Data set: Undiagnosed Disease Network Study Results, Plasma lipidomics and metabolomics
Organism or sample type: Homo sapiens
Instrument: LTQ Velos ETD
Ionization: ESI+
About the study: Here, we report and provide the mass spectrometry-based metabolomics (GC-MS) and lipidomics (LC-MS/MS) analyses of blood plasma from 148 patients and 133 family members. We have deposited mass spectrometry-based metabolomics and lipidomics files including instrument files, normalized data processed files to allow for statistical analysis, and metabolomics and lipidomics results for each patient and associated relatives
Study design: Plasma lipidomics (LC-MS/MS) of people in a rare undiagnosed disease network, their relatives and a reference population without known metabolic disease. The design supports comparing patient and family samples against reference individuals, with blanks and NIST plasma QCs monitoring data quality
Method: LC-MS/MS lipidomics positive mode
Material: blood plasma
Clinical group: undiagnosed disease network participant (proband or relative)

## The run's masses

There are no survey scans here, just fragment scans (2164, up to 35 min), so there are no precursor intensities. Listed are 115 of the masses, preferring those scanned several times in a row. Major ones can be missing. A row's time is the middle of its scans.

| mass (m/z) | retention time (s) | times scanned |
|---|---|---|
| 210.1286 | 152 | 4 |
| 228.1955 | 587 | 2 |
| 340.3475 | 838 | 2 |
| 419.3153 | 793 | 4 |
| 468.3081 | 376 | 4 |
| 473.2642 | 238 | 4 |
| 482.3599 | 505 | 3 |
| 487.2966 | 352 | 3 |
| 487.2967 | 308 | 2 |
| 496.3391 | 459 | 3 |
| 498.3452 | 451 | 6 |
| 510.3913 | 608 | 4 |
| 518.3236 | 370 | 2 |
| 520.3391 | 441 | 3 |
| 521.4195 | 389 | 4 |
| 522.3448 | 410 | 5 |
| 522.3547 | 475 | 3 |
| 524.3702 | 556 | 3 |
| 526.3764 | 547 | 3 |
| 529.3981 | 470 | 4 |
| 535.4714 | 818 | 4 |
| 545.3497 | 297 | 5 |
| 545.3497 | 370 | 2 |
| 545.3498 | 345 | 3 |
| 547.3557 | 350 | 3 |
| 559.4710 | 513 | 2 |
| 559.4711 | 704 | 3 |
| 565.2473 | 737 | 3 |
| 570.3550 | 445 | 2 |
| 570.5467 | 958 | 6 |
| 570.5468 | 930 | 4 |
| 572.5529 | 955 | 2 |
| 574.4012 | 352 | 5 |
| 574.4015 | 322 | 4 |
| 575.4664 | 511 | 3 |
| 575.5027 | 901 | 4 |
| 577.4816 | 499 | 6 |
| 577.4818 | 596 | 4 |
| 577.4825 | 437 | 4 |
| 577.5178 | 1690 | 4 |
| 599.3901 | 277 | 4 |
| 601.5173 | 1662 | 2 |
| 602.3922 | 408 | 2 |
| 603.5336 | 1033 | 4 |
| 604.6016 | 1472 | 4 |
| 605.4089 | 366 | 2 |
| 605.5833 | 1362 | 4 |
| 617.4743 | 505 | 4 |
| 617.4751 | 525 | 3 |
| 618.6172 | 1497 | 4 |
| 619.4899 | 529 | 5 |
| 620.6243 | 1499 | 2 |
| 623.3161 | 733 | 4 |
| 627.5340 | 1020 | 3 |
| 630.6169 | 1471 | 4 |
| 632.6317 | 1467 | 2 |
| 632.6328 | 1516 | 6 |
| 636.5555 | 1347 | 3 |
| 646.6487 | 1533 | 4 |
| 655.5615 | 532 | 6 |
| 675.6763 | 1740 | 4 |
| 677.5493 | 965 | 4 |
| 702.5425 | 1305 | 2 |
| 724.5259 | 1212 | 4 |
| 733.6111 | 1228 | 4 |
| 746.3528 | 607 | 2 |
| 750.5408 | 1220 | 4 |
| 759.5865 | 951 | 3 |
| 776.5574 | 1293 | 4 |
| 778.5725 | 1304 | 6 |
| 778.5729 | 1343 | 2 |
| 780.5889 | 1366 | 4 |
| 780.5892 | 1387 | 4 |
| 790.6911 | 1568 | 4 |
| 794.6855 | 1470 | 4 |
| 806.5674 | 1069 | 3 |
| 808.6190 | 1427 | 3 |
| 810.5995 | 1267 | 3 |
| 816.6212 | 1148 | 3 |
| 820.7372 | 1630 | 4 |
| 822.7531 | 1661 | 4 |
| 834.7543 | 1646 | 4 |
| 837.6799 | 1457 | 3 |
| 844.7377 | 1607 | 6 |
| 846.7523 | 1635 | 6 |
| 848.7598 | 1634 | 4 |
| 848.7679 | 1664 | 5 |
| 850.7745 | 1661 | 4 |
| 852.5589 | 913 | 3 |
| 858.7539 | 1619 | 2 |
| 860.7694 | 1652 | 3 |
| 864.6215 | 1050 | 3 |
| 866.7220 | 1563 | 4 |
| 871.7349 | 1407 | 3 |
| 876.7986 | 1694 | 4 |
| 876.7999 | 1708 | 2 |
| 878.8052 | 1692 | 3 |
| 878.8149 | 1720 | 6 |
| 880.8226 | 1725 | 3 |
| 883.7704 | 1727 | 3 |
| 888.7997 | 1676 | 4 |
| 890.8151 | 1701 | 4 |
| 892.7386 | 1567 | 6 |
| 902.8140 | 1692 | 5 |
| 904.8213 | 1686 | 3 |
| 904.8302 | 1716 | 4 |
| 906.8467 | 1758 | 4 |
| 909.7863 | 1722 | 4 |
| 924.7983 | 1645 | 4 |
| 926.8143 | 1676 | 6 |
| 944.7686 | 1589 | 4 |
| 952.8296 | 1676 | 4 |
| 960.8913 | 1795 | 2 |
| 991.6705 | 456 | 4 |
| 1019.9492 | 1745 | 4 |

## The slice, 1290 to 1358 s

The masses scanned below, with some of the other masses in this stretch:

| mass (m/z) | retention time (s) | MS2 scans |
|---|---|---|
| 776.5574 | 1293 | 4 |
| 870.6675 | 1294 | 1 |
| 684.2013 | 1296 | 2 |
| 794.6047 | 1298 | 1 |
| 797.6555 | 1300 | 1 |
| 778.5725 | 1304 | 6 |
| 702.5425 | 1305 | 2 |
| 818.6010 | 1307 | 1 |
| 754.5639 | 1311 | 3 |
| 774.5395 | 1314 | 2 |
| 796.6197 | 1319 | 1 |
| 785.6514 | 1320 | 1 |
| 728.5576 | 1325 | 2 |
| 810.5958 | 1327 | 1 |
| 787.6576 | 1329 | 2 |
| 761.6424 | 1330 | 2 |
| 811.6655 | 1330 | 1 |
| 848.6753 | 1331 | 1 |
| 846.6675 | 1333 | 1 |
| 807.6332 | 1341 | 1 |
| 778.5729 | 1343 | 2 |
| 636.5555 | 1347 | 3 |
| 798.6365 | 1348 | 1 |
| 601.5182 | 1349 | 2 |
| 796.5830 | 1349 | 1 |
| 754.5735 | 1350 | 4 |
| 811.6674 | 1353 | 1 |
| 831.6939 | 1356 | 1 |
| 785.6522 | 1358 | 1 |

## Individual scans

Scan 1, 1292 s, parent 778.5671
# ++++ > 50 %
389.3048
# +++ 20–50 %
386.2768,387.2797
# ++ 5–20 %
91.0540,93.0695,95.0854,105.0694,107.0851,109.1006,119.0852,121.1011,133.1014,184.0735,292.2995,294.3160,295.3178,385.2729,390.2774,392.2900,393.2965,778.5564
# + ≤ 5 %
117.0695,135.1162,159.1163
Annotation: By mass alone: 133.1014 C10H13+, 121.1011 C9H13+, 119.0852 C9H11+, 107.0851 C8H11+, 105.0694 C8H9+, 95.0854 C7H11+, 93.0695 C7H9+, 91.0540 C7H7+. No formula scored well. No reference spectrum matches.

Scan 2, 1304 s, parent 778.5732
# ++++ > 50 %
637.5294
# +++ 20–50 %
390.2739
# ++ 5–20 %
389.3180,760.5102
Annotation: Tentative composition C45H81NO7P+.

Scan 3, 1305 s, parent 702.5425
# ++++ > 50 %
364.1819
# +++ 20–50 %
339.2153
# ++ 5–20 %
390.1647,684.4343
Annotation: Tentative composition C39H77NO7P+.

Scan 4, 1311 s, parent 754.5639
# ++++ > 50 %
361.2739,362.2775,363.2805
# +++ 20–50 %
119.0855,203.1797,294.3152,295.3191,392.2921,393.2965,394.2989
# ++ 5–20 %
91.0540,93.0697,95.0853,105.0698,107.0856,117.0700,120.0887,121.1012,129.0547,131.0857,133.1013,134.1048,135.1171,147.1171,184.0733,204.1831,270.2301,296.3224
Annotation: By mass alone: 147.1171 C11H15+, 135.1171 C10H15+, 133.1013 C10H13+, 131.0857 C10H11+, 129.0547 C6H9O3+, 121.1012 C9H13+, 119.0855 C9H11+, 117.0700 C9H9+, 107.0856 C8H11+, 105.0698 C8H9+, 95.0853 C7H11+, 93.0697 C7H9+, 91.0540 C7H7+. Often a marker: 91.0540 (benzyl or tropylium); isomers are possible. No formula scored well. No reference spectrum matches.

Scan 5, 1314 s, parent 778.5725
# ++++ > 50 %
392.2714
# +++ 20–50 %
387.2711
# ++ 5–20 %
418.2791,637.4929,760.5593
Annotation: Ion formula C45H81NO7P+; adduct and structure open. Class: Glycerophospholipids. This scan alone may not settle the call.

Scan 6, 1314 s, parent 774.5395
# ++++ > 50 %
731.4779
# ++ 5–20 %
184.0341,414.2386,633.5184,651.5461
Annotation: Tentative composition C43H78NNaO7P+. This scan alone may not settle the call. Much of the strong signal is not assigned to this ion.

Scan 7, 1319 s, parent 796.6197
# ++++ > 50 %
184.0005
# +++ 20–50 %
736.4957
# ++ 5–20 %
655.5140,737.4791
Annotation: A weak lead: PC 38:2, C46H88NO8P, [M+H-H2O]+.
Assigned peaks: m/z 184.0005 C3H7NO6P+

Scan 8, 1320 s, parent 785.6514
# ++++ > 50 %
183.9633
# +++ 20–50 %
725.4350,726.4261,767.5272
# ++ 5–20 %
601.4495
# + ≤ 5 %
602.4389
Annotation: Tentative composition C45H90N2O6P+. Much of the strong signal is not assigned to this ion.

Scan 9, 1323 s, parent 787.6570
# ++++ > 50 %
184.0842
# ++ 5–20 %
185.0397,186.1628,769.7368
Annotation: A weak lead: SM 40:2;O2, C45H89N2O6P, [M+H]+. The selected precursor is its M+2 isotope peak.

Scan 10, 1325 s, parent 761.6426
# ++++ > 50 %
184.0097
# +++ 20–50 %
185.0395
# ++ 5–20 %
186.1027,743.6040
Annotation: Tentative composition C43H88N2O6P+. The selected precursor is its M+2 isotope peak.

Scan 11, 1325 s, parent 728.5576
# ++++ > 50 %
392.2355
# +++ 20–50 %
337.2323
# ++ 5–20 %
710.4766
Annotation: Tentative composition C41H79NO7P+. This scan alone may not settle the call.
Assigned peaks: m/z 392.2355 C22H35NO3P+

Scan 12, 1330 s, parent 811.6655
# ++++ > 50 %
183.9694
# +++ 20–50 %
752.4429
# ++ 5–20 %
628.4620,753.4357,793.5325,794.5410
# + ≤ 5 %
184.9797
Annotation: Tentative composition C47H92N2O6P+. Another ion of the same compound would help confirm this. Much of the strong signal is not assigned to this ion.

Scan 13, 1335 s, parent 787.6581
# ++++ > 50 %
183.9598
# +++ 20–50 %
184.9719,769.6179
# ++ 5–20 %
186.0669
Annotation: Tentative composition C45H90N2O6P+. The selected precursor is its M+2 isotope peak.

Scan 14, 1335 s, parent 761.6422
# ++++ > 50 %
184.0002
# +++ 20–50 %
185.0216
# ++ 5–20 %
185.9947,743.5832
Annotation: A weak lead: SM 38:1;O2, C43H87N2O6P, [M+H]+. The selected precursor is its M+2 isotope peak.

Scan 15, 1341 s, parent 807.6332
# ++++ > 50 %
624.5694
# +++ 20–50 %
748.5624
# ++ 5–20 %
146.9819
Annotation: A weak lead: SM 40:2;O2, C45H89N2O6P, [M+Na]+.
Assigned peaks: m/z 146.9819 C2H5NaO4P+; m/z 624.5694 C40H75NNaO2+; m/z 748.5624 C42H80NNaO6P+ loss of C3H9N

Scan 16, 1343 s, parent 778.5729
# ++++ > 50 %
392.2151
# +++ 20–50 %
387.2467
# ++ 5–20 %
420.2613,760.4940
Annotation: Ion formula C45H81NO7P+; adduct and structure open. Class: Glycerophospholipids. This scan alone may not settle the call.

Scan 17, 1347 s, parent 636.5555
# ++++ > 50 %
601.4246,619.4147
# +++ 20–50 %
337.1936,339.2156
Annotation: Ion formula C39H74NO5+; adduct and structure open. This scan alone may not settle the call. Much of the strong signal is not assigned to this ion.

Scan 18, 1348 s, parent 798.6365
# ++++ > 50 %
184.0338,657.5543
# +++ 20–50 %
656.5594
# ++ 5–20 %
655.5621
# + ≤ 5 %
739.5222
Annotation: Tentative composition C46H89NO7P+. This scan alone may not settle the call.

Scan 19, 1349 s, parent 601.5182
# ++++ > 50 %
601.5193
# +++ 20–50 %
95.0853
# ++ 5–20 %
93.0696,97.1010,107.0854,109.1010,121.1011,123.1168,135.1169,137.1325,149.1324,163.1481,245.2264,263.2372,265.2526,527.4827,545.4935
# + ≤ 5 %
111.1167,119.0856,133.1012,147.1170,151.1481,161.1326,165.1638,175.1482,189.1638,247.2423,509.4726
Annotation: Tentative composition C39H69O4+.
Assigned peaks: m/z 93.0696 C7H9+; m/z 95.0853 C7H11+; m/z 97.1010 C7H13+; m/z 107.0854 C8H11+; m/z 109.1010 C8H13+; m/z 111.1167 C8H15+; m/z 119.0856 C9H11+; m/z 121.1011 C9H13+; m/z 123.1168 C9H15+; m/z 133.1012 C10H13+; m/z 135.1169 C10H15+; m/z 137.1325 C10H17+; m/z 147.1170 C11H15+; m/z 149.1324 C11H17+; m/z 151.1481 C11H19+; m/z 161.1326 C12H17+; m/z 163.1481 C12H19+; m/z 165.1638 C12H21+; m/z 175.1482 C13H19+; m/z 189.1638 C14H21+; m/z 245.2264 C18H29+; m/z 247.2423 C18H31+; m/z 263.2372 C18H31O+; m/z 265.2526 C18H33O+; m/z 509.4726 C36H61O+ loss of C3H8O3; m/z 527.4827 C36H63O2+ loss of C3H6O2; m/z 545.4935 C36H65O3+ loss of C3H4O; m/z 601.5193 precursor

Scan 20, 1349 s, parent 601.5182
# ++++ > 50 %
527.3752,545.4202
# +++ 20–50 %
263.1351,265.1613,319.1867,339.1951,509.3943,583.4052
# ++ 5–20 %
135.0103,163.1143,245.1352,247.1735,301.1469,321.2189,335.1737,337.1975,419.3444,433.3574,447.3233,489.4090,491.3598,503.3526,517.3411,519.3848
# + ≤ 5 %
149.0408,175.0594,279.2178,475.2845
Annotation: Tentative composition C39H69O4+. This scan alone may not settle the call. Much of the strong signal is not assigned to this ion.

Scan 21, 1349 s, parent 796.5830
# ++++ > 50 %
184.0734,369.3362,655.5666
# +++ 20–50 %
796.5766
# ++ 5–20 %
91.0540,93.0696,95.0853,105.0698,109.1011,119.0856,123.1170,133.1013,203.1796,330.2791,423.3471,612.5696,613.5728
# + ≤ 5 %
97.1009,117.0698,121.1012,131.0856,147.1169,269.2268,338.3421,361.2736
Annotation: Ion formula C45H83NO8P+; adduct and structure open. Class: Glycerophospholipids.
Assigned peaks: m/z 91.0540 C7H7+; m/z 93.0696 C7H9+; m/z 95.0853 C7H11+; m/z 97.1009 C7H13+; m/z 105.0698 C8H9+; m/z 109.1011 C8H13+; m/z 117.0698 C9H9+; m/z 119.0856 C9H11+; m/z 121.1012 C9H13+; m/z 123.1170 C9H15+; m/z 131.0856 C10H11+; m/z 133.1013 C10H13+; m/z 147.1169 C11H15+; m/z 184.0734 C5H15NO4P+; m/z 203.1796 C15H23+; m/z 269.2268 C20H29+; m/z 330.2791 C22H36NO+; m/z 338.3421 C22H44NO+; m/z 361.2736 C23H37O3+; m/z 369.3362 C23H45O3+; m/z 423.3471 C26H47O4+; m/z 655.5666 C43H75O4+; m/z 796.5766 precursor

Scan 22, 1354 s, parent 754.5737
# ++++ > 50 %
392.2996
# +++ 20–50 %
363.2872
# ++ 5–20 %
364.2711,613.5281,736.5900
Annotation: Ion formula C43H81NO7P+; adduct and structure open.

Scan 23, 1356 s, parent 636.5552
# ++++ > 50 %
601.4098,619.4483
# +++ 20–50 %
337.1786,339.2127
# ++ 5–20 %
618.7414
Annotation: Tentative composition C39H74NO5+. This scan alone may not settle the call. Much of the strong signal is not assigned to this ion.

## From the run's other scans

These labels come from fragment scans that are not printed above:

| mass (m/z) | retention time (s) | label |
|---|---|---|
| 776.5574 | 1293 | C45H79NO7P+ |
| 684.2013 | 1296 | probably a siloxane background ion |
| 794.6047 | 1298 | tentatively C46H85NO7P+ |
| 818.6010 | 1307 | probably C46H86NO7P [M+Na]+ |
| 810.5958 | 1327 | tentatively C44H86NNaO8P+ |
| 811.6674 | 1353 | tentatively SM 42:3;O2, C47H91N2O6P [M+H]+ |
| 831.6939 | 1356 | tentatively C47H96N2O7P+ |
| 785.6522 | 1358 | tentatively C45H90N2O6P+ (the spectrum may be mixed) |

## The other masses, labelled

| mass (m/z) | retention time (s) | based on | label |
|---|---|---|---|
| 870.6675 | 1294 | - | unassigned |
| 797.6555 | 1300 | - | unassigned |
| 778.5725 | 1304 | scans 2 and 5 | tentatively C45H81NO7P+ |
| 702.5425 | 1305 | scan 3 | tentatively C39H77NO7P+ |
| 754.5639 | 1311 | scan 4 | unassigned |
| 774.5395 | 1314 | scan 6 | tentatively C43H78NNaO7P+ (the spectrum may be mixed) |
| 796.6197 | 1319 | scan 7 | tentatively PC 38:2, C46H88NO8P [M+H-H2O]+ |
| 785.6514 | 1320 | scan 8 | tentatively C45H90N2O6P+ (the spectrum may be mixed) |
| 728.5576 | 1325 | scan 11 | tentatively C41H79NO7P+ |
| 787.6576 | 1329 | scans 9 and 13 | perhaps an isotope peak of C45H90N2O6P+ |
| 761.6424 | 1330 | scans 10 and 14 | perhaps an isotope peak of C43H88N2O6P+ |
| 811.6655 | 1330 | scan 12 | tentatively C47H92N2O6P+ (the spectrum may be mixed) |
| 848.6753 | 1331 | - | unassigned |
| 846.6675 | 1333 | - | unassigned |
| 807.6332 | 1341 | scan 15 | tentatively SM 40:2;O2, C45H89N2O6P [M+Na]+ |
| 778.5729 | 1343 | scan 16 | probably C45H81NO7P+ |
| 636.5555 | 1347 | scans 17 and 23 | probably C39H74NO5+ (the spectrum may be mixed) |
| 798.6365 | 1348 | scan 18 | tentatively C46H89NO7P+ |
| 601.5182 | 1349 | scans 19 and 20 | tentatively C39H69O4+ |
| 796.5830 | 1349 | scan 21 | C45H83NO8P+ |
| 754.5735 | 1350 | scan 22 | probably C43H81NO7P+ |